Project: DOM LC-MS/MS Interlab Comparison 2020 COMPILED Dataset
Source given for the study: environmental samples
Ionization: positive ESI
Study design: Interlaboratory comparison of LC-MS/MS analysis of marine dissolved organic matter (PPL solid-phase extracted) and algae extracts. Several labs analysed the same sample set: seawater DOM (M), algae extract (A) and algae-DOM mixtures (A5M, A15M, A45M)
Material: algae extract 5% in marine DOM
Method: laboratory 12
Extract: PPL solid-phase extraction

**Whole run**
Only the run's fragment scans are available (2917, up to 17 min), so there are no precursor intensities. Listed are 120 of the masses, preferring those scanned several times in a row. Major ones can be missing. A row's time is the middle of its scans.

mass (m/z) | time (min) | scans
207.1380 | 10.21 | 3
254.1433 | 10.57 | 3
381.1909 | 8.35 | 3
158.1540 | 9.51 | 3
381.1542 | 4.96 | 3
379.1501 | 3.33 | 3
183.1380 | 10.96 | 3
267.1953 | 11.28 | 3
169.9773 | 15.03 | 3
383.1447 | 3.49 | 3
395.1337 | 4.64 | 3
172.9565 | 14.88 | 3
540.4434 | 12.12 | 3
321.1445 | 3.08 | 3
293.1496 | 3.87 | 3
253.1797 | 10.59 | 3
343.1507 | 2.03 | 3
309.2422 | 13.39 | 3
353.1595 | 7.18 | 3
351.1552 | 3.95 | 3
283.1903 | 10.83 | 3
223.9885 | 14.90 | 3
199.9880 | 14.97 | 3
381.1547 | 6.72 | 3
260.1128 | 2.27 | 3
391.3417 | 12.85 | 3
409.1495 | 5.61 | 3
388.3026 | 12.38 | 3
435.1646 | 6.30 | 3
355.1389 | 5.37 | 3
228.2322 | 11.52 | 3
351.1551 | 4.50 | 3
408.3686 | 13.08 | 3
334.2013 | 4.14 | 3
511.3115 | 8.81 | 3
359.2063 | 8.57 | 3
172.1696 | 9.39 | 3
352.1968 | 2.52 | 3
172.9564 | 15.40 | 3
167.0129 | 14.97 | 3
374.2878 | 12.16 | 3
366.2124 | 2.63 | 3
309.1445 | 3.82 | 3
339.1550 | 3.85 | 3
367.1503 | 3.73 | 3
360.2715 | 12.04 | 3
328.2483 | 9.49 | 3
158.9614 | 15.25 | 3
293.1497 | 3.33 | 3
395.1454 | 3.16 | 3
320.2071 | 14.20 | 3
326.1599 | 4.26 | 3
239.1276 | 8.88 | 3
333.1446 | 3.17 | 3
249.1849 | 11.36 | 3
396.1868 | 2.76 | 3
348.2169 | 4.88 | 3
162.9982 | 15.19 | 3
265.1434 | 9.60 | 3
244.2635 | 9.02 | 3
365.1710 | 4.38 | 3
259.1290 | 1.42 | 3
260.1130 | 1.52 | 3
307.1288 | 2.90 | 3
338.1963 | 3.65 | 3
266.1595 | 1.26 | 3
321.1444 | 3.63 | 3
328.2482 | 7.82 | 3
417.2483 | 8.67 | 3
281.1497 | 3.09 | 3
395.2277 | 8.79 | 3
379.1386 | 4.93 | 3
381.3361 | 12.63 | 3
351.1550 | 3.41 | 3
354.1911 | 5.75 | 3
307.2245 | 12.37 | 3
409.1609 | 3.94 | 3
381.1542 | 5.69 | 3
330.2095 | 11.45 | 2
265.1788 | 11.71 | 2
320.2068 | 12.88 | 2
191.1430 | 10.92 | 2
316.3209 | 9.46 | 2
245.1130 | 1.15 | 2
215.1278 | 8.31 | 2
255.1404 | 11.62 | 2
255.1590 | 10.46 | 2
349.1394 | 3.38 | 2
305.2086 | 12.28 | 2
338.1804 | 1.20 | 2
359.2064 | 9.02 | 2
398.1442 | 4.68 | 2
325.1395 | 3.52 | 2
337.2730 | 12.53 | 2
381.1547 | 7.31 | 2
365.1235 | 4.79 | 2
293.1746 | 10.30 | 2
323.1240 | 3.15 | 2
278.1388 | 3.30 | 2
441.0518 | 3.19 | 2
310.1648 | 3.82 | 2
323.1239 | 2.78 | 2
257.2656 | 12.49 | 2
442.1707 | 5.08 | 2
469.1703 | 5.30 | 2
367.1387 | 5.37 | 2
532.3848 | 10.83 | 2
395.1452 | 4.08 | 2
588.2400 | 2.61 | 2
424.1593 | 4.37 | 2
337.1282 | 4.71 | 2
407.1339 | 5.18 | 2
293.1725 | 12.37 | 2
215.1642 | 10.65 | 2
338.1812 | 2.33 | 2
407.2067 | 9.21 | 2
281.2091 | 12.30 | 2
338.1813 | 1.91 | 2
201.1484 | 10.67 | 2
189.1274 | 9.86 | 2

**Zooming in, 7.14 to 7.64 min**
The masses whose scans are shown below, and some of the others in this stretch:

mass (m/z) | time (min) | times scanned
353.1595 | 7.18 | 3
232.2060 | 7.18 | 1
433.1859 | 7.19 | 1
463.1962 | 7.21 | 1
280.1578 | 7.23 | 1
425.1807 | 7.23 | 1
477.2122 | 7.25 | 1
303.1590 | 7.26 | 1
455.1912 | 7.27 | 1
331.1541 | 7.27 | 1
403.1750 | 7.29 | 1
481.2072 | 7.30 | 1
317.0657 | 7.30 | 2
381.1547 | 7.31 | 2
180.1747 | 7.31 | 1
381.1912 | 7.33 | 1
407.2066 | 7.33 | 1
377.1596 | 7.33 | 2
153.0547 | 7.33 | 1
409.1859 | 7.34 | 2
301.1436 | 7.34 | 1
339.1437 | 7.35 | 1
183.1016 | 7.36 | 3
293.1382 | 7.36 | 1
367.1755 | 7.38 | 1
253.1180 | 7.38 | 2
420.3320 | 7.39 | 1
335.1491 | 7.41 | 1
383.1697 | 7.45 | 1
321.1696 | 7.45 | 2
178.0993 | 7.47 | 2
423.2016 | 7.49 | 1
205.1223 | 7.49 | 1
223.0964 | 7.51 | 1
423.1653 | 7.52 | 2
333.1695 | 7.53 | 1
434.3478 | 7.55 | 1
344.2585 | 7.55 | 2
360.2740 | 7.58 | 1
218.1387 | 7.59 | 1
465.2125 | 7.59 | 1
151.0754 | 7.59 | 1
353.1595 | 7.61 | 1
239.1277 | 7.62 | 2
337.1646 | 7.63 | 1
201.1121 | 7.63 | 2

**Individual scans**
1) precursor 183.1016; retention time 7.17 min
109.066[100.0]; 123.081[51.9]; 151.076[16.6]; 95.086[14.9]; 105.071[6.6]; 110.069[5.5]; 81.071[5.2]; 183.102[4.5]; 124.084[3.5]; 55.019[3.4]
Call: The ion is C10H15O3+. Estimated probability 1.00.
Peak assignments:
81.071 C6H9+
95.086 C7H11+ loss of C3H4O3
105.071 C8H9+ loss of C2H6O3
109.066 C7H9O+ loss of C3H6O2
151.076 C9H11O2+ loss of CH4O
183.102 C10H15O3+ (precursor)

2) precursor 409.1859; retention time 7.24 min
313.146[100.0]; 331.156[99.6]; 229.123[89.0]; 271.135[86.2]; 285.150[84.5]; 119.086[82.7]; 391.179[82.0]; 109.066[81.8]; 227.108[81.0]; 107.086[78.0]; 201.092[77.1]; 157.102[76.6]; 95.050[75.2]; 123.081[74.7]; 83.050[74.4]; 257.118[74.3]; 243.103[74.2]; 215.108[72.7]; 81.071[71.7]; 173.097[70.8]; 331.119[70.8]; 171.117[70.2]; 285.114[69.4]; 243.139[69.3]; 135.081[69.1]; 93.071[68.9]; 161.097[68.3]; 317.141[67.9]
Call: C21H29O8+; most likely C21H28O8 as [M+H]+. No structure assigned. Estimated probability 0.84.
Peak assignments:
81.071 C6H9+
83.050 C5H7O+
93.071 C7H9+
95.050 C6H7O+
107.086 C8H11+
109.066 C7H9O+
119.086 C9H11+
157.102 C12H13+
161.097 C11H13O+
171.117 C13H15+
173.097 C12H13O+
201.092 C13H13O2+
215.108 C14H15O2+
227.108 C15H15O2+
229.123 C15H17O2+
243.103 C15H15O3+
243.139 C16H19O2+
271.135 C17H19O3+
285.150 C18H21O3+
313.146 C19H21O4+
317.141 C18H21O5+ loss of C3H8O3
331.119 C18H19O6+
331.156 C19H23O5+ loss of C2H6O3
391.179 C21H27O7+ loss of H2O

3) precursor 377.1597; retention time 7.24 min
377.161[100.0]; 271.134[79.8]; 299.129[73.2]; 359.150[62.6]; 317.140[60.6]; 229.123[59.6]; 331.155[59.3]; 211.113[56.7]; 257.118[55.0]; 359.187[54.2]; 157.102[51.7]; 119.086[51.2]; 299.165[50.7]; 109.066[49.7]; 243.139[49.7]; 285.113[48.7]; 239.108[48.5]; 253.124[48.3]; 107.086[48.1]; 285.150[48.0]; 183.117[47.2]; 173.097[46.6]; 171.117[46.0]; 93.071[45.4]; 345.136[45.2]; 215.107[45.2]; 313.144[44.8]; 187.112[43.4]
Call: The ion is C20H25O7+. Estimated probability 1.00.
Peak assignments:
93.071 C7H9+
107.086 C8H11+
109.066 C7H9O+
119.086 C9H11+
157.102 C12H13+
171.117 C13H15+
173.097 C12H13O+
183.117 C14H15+
187.112 C13H15O+
211.113 C15H15O+
229.123 C15H17O2+
239.108 C16H15O2+
253.124 C17H17O2+
271.134 C17H19O3+
285.113 C17H17O4+ loss of C3H8O3
285.150 C18H21O3+ loss of C2H4O4
317.140 C18H21O5+ loss of C2H4O2
345.136 C19H21O6+ loss of CH4O
377.161 C20H25O7+ (precursor)

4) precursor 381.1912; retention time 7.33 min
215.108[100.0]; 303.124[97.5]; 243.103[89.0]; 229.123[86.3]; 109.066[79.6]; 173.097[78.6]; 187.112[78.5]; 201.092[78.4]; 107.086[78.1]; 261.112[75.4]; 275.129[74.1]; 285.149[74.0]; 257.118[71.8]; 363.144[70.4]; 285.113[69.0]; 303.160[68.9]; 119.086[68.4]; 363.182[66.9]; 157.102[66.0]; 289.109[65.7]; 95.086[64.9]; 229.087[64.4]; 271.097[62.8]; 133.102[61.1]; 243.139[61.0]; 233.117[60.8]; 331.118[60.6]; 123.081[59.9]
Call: C20H29O7+; most likely C20H28O7 as [M+H]+. No structure assigned. Estimated probability 0.94.
Peak assignments:
95.086 C7H11+
107.086 C8H11+
109.066 C7H9O+
119.086 C9H11+
157.102 C12H13+
173.097 C12H13O+
187.112 C13H15O+
201.092 C13H13O2+
215.108 C14H15O2+
243.139 C16H19O2+
275.129 C16H19O4+
285.113 C17H17O4+
303.124 C17H19O5+
363.182 C20H27O6+ loss of H2O

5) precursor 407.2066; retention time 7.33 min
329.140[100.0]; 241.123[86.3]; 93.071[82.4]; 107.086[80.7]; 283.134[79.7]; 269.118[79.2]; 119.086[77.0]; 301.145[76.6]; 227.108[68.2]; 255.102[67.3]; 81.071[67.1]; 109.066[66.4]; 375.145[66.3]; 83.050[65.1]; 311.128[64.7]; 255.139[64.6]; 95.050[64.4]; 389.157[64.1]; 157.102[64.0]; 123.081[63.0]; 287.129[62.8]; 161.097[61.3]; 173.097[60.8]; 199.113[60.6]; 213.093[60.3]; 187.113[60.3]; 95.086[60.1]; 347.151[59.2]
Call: C22H31O7+; most likely C22H30O7 as [M+H]+. No structure assigned. Estimated probability 0.89.
Peak assignments:
81.071 C6H9+
83.050 C5H7O+
93.071 C7H9+
95.050 C6H7O+
95.086 C7H11+
107.086 C8H11+
109.066 C7H9O+
119.086 C9H11+
157.102 C12H13+
161.097 C11H13O+
173.097 C12H13O+
187.113 C13H15O+
199.113 C14H15O+
213.093 C14H13O2+
227.108 C15H15O2+
241.123 C16H17O2+
255.139 C17H19O2+
287.129 C17H19O4+
301.145 C18H21O4+
347.151 C19H23O6+ loss of C3H8O

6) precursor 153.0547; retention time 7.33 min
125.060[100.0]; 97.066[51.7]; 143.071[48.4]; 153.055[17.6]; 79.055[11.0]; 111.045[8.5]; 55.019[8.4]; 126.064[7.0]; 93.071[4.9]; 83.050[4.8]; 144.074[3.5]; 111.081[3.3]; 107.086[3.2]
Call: The ion is C8H9O3+. Estimated probability 1.00.
Peak assignments:
55.019 C3H3O+ loss of C5H6O2
79.055 C6H7+ loss of C2H2O3
83.050 C5H7O+ loss of C3H2O2
97.066 C6H9O+ loss of C2O2
111.045 C6H7O2+ loss of C2H2O
125.060 C7H9O2+ loss of CO
153.055 C8H9O3+ (precursor)

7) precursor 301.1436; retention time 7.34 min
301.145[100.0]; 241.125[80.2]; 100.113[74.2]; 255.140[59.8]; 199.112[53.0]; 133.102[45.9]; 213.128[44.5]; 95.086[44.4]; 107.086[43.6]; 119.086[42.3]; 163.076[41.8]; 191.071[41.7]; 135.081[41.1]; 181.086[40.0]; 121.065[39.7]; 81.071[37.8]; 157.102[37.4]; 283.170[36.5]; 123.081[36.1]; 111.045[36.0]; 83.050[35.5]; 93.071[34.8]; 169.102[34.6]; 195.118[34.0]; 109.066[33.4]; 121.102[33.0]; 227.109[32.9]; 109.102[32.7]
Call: The ion is C18H21O4+. Estimated probability 0.96.
Peak assignments:
81.071 C6H9+
83.050 C5H7O+
93.071 C7H9+
95.086 C7H11+
107.086 C8H11+
109.066 C7H9O+
109.102 C8H13+
111.045 C6H7O2+
119.086 C9H11+
121.065 C8H9O+
157.102 C12H13+
163.076 C10H11O2+
169.102 C13H13+
181.086 C10H13O3+
195.118 C15H15+
199.112 C14H15O+
213.128 C15H17O+ loss of C3H4O3
241.125 C16H17O2+ loss of C2H4O2
255.140 C17H19O2+ loss of CH2O2
301.145 C18H21O4+ (precursor)

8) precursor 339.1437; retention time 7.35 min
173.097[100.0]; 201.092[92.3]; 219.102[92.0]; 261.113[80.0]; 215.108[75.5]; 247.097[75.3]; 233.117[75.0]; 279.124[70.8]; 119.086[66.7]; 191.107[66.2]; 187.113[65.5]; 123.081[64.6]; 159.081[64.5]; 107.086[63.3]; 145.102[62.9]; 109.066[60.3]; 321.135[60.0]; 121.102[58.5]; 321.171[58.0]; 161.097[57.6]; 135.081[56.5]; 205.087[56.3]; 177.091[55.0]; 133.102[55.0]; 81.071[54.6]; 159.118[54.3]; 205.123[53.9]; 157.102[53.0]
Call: The ion is C17H23O7+. Estimated probability 1.00.
Peak assignments:
81.071 C6H9+
107.086 C8H11+
109.066 C7H9O+
119.086 C9H11+
157.102 C12H13+
159.081 C11H11O+
159.118 C12H15+
161.097 C11H13O+
173.097 C12H13O+
177.091 C11H13O2+
187.113 C13H15O+
191.107 C12H15O2+
201.092 C13H13O2+
205.087 C12H13O3+
205.123 C13H17O2+
215.108 C14H15O2+
261.113 C15H17O4+ loss of C2H6O3
279.124 C15H19O5+ loss of C2H4O2
321.135 C17H21O6+ loss of H2O

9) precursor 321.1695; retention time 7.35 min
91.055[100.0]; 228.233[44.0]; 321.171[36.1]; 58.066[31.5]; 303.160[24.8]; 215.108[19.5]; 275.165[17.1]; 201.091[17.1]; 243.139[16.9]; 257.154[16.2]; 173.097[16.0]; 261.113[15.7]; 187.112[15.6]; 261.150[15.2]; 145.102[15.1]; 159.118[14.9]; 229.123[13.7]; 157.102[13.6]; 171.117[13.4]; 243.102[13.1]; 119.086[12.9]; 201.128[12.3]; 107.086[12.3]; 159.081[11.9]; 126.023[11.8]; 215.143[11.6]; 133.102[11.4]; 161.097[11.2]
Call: C18H25O5+; most likely C18H24O5 as [M+H]+. No structure assigned. Estimated probability 0.94.
Peak assignments:
91.055 C7H7+
107.086 C8H11+
119.086 C9H11+
157.102 C12H13+
159.081 C11H11O+
159.118 C12H15+
161.097 C11H13O+
171.117 C13H15+
173.097 C12H13O+
187.112 C13H15O+
201.091 C13H13O2+
201.128 C14H17O+
215.108 C14H15O2+
243.139 C16H19O2+ loss of C2H6O3
261.113 C15H17O4+ loss of C3H8O
261.150 C16H21O3+ loss of C2H4O2
321.171 C18H25O5+ (precursor)

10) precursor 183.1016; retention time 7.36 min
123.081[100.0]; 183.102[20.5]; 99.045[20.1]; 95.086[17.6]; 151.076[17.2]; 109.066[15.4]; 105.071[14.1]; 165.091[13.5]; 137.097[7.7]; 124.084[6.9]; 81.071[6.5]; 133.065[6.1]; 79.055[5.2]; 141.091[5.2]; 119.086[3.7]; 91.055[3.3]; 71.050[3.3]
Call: The ion is C10H15O3+. Estimated probability 1.00.
Peak assignments:
79.055 C6H7+
81.071 C6H9+
95.086 C7H11+ loss of C3H4O3
99.045 C5H7O2+ loss of C5H8O
105.071 C8H9+ loss of C2H6O3
109.066 C7H9O+ loss of C3H6O2
133.065 C9H9O+
137.097 C9H13O+ loss of CH2O2
141.091 C8H13O2+ loss of C2H2O
151.076 C9H11O2+ loss of CH4O
165.091 C10H13O2+ loss of H2O
183.102 C10H15O3+ (precursor)

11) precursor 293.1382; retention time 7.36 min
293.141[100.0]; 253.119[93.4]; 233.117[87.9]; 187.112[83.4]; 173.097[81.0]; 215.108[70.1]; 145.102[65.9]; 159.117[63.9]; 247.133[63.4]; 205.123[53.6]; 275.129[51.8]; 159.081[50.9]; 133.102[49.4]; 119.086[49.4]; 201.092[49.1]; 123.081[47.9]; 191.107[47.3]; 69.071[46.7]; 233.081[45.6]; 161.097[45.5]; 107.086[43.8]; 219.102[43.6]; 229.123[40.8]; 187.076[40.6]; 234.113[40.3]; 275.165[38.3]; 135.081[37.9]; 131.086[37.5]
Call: The ion is C16H21O5+. Estimated probability 1.00.
Peak assignments:
69.071 C5H9+
107.086 C8H11+
119.086 C9H11+
131.086 C10H11+
159.081 C11H11O+
159.117 C12H15+
161.097 C11H13O+
173.097 C12H13O+
187.076 C12H11O2+
187.112 C13H15O+
191.107 C12H15O2+
201.092 C13H13O2+ loss of C3H8O3
205.123 C13H17O2+ loss of C3H4O3
215.108 C14H15O2+ loss of C2H6O3
229.123 C15H17O2+ loss of CH2O2 + H2O
275.129 C16H19O4+ loss of H2O
293.141 C16H21O5+ (precursor)

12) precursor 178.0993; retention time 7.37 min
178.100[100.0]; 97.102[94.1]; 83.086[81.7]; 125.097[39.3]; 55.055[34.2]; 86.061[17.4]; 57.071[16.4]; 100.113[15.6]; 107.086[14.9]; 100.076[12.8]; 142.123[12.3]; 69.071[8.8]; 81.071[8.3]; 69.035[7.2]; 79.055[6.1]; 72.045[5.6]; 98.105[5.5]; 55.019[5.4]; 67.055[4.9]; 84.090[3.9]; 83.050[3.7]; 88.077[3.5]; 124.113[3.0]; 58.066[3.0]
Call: C8H17ClNO+; most likely C8H16ClNO as [M+H]+. No structure assigned. Estimated probability 0.89.
Peak assignments:
55.019 C3H3O+
55.055 C4H7+
57.071 C4H9+
67.055 C5H7+
69.035 C4H5O+
69.071 C5H9+
72.045 C3H6NO+
79.055 C6H7+
81.071 C6H9+
83.086 C6H11+ loss of C2H6ClNO
86.061 C4H8NO+ loss of C4H9Cl
97.102 C7H13+ loss of CH4ClNO
100.076 C5H10NO+ loss of C3H7Cl
100.113 C6H14N+ loss of C2H3ClO
142.123 C8H16NO+ loss of HCl
178.100 C8H17ClNO+ (precursor)
Chance of each structure for C8H16ClNO [M+H]+:
8-chlorooctanamide, NC(=O)CCCCCCCCl (0.34)
3-chlorooctanamide, CCCCCC(Cl)CC(N)=O (0.06)
none of these (0.60)

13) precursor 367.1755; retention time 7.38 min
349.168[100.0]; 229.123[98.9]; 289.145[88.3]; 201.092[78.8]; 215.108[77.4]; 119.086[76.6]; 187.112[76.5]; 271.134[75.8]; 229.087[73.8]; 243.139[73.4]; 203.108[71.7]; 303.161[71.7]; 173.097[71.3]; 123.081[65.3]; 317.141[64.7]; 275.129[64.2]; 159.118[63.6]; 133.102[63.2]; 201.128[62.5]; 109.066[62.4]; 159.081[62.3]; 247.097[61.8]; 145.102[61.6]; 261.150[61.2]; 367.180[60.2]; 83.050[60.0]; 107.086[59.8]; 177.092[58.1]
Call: The ion is C19H27O7+. Estimated probability 1.00.
Peak assignments:
83.050 C5H7O+
107.086 C8H11+
109.066 C7H9O+
119.086 C9H11+
159.081 C11H11O+
159.118 C12H15+
173.097 C12H13O+
177.092 C11H13O2+
187.112 C13H15O+
201.092 C13H13O2+
201.128 C14H17O+
203.108 C13H15O2+
215.108 C14H15O2+
229.123 C15H17O2+
243.139 C16H19O2+
261.150 C16H21O3+
271.134 C17H19O3+
275.129 C16H19O4+ loss of C3H8O3
289.145 C17H21O4+ loss of C2H6O3
303.161 C18H23O4+ loss of CH2O2 + H2O
317.141 C18H21O5+
349.168 C19H25O6+ loss of H2O
367.180 C19H27O7+ (precursor)

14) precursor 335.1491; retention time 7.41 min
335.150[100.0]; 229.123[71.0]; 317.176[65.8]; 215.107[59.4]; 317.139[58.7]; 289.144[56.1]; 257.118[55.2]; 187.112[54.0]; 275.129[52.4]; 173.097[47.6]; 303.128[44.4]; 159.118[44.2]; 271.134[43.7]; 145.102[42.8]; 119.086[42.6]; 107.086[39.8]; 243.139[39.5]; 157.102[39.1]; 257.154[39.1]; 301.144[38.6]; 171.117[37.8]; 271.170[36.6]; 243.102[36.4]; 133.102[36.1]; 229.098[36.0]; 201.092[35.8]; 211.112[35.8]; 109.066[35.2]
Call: The ion is C18H23O6+. Estimated probability 1.00.
Peak assignments:
107.086 C8H11+
109.066 C7H9O+
119.086 C9H11+
157.102 C12H13+
159.118 C12H15+
171.117 C13H15+
173.097 C12H13O+
187.112 C13H15O+
201.092 C13H13O2+
211.112 C15H15O+
215.107 C14H15O2+
229.123 C15H17O2+
243.139 C16H19O2+ loss of C2H4O4
257.154 C17H21O2+ loss of CH2O4
271.134 C17H19O3+ loss of CH2O2 + H2O
275.129 C16H19O4+ loss of C2H4O2
335.150 C18H23O6+ (precursor)

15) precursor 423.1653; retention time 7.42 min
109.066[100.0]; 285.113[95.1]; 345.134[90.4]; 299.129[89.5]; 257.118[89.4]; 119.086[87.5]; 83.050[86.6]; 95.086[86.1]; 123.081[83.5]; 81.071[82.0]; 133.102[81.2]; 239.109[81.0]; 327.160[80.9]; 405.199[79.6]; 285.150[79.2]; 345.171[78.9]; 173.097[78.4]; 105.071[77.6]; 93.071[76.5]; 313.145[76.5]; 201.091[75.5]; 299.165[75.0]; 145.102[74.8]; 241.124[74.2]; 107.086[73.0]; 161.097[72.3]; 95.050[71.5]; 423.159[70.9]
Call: The ion is C21H27O9+. Estimated probability 0.99.
Peak assignments:
81.071 C6H9+
83.050 C5H7O+
93.071 C7H9+
95.050 C6H7O+
95.086 C7H11+
105.071 C8H9+
107.086 C8H11+
109.066 C7H9O+
119.086 C9H11+
161.097 C11H13O+
173.097 C12H13O+
201.091 C13H13O2+
239.109 C16H15O2+
241.124 C16H17O2+
285.113 C17H17O4+
313.145 C19H21O4+
345.171 C20H25O5+ loss of CH2O4

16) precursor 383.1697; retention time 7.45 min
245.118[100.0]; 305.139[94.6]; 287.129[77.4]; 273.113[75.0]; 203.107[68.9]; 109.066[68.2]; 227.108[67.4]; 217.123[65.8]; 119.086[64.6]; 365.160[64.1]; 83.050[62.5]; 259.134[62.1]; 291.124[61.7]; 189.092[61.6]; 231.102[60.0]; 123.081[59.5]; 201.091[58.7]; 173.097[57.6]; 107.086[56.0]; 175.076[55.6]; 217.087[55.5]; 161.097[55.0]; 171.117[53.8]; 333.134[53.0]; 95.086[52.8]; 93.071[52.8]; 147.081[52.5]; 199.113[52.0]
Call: C19H27O8+; most likely C19H26O8 as [M+H]+. No structure assigned. Estimated probability 0.96.
Peak assignments:
83.050 C5H7O+
93.071 C7H9+
95.086 C7H11+
107.086 C8H11+
109.066 C7H9O+
119.086 C9H11+
147.081 C10H11O+
161.097 C11H13O+
173.097 C12H13O+
175.076 C11H11O2+
189.092 C12H13O2+
199.113 C14H15O+
201.091 C13H13O2+
203.107 C13H15O2+
217.087 C13H13O3+
231.102 C14H15O3+
259.134 C16H19O3+
273.113 C16H17O4+
287.129 C17H19O4+
291.124 C16H19O5+ loss of C3H8O3

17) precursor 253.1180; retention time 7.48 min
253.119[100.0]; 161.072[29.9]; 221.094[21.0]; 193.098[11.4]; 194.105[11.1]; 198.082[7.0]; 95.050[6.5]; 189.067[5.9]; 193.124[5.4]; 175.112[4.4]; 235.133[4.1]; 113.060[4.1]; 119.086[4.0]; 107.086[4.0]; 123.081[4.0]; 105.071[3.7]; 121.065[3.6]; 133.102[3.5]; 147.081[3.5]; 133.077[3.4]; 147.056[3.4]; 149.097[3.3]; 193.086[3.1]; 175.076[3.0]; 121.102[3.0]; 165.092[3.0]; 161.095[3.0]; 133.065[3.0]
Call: C12H17N2O4+; most likely C12H16N2O4 as [M+H]+. No structure assigned. Estimated probability 0.94.
Peak assignments:
95.050 C6H7O+
105.071 C8H9+
107.086 C8H11+
113.060 C6H9O2+
119.086 C9H11+
121.065 C8H9O+
133.065 C9H9O+
133.077 C8H9N2+
147.056 C8H7N2O+
147.081 C10H11O+
149.097 C10H13O+
161.072 C9H9N2O+ loss of C3H8O3
165.092 C10H13O2+ loss of C2H4N2O2
175.076 C11H11O2+ loss of CH6N2O2
189.067 C10H9N2O2+
193.098 C10H13N2O2+ loss of C2H4O2
194.105 C10H14N2O2+•
221.094 C11H13N2O3+ loss of CH4O
253.119 C12H17N2O4+ (precursor)
Chance of each structure for C12H16N2O4 [M+H]+:
methyl 3-[5-(3-methoxy-3-oxopropyl)pyrazin-2-yl]propanoate, COC(=O)CCc1cnc(CCC(=O)OC)cn1 (0.11)
none of these (0.89)

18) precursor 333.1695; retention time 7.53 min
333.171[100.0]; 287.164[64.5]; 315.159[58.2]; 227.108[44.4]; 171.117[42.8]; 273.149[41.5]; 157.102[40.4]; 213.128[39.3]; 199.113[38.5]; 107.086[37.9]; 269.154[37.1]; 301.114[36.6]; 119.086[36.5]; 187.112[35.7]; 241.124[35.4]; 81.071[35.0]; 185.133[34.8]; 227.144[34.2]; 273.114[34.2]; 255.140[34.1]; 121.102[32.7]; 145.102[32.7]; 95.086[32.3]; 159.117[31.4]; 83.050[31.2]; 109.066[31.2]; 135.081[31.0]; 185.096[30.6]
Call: The ion is C19H25O5+. Estimated probability 1.00.
Peak assignments:
81.071 C6H9+
83.050 C5H7O+
95.086 C7H11+
107.086 C8H11+
109.066 C7H9O+
119.086 C9H11+
157.102 C12H13+
159.117 C12H15+
171.117 C13H15+
185.096 C13H13O+
185.133 C14H17+
187.112 C13H15O+
199.113 C14H15O+
213.128 C15H17O+
227.108 C15H15O2+
241.124 C16H17O2+ loss of C3H8O3
255.140 C17H19O2+ loss of C2H6O3
273.114 C16H17O4+ loss of C3H8O
333.171 C19H25O5+ (precursor)

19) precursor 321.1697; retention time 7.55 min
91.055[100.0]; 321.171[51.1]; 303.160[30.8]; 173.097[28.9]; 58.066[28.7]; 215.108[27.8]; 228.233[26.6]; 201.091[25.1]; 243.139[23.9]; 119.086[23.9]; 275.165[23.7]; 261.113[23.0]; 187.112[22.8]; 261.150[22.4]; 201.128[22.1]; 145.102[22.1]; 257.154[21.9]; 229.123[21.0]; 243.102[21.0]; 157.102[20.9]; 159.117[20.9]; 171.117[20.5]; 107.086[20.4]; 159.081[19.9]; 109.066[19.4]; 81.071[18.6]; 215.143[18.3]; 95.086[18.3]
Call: C18H25O5+; most likely C18H24O5 as [M+H]+. No structure assigned. Estimated probability 0.93.
Peak assignments:
81.071 C6H9+
91.055 C7H7+
95.086 C7H11+
107.086 C8H11+
109.066 C7H9O+
119.086 C9H11+
157.102 C12H13+
159.081 C11H11O+
159.117 C12H15+
171.117 C13H15+
173.097 C12H13O+
187.112 C13H15O+
215.108 C14H15O2+
229.123 C15H17O2+ loss of C3H8O3
243.139 C16H19O2+ loss of C2H6O3
261.113 C15H17O4+ loss of C3H8O
261.150 C16H21O3+ loss of C2H4O2
321.171 C18H25O5+ (precursor)

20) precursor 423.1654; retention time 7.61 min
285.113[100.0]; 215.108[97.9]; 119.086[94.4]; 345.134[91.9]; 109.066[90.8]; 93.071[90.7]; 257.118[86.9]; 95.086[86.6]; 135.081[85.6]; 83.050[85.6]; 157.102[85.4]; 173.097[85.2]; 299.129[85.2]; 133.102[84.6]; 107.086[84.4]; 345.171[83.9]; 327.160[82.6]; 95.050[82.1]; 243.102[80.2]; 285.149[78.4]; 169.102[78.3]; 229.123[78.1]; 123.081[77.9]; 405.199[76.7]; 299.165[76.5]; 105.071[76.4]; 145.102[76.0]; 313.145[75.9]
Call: The ion is C21H27O9+. Estimated probability 0.99.
Peak assignments:
83.050 C5H7O+
93.071 C7H9+
95.050 C6H7O+
95.086 C7H11+
105.071 C8H9+
107.086 C8H11+
109.066 C7H9O+
119.086 C9H11+
157.102 C12H13+
169.102 C13H13+
173.097 C12H13O+
215.108 C14H15O2+
229.123 C15H17O2+
285.113 C17H17O4+
313.145 C19H21O4+

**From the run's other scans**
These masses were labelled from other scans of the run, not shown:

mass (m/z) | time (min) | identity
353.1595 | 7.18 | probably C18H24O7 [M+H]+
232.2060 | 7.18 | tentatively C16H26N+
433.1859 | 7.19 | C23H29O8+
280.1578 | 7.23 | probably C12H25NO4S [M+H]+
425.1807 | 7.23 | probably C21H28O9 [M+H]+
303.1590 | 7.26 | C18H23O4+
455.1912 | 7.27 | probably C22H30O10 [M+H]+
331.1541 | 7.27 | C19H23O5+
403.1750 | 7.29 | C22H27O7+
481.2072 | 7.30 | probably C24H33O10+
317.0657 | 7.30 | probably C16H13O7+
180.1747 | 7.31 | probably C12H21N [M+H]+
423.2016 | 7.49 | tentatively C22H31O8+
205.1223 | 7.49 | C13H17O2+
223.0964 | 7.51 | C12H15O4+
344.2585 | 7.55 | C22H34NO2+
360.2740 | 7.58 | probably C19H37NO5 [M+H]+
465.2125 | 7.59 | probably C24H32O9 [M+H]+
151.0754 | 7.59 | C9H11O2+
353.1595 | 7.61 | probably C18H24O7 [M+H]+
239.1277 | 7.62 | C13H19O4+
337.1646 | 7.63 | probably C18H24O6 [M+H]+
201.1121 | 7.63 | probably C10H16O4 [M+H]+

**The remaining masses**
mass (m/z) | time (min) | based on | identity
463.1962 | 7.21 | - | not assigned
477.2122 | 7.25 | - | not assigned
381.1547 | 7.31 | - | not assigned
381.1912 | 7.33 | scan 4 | probably C20H28O7 [M+H]+
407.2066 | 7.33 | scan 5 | probably C22H30O7 [M+H]+
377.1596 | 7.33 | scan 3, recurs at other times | C20H25O7+ (perhaps background, or a peak's tail)
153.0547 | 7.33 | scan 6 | C8H9O3+
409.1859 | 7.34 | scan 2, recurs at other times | probably C21H28O8 [M+H]+ (perhaps background, or a peak's tail)
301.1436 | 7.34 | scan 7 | C18H21O4+
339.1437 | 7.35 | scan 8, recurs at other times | C17H23O7+ (perhaps background, or a peak's tail)
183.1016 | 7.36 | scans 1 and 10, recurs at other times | C10H15O3+ (perhaps background, or a peak's tail)
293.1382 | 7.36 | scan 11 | C16H21O5+
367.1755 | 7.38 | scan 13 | C19H27O7+
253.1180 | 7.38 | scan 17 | probably C12H16N2O4 [M+H]+
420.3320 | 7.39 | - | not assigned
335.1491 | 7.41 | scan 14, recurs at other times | C18H23O6+ (perhaps background, or a peak's tail)
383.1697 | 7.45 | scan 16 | probably C19H26O8 [M+H]+
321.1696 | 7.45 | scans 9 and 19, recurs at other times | probably C18H24O5 [M+H]+ (perhaps background, or a peak's tail)
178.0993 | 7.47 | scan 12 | probably C8H16ClNO [M+H]+
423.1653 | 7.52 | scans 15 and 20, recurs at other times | C21H27O9+ (perhaps background, or a peak's tail)
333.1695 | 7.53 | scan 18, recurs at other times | C19H25O5+ (perhaps background, or a peak's tail)
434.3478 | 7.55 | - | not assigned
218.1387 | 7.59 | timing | probably [M+NH4]+ of the molecule that gives 201.1121 (C10H16O4)

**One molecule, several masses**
- At 7.63 min, 2 masses probably come from one molecule, C10H16O4: 201.1121 [M+H]+ and 218.1387 [M+NH4]+.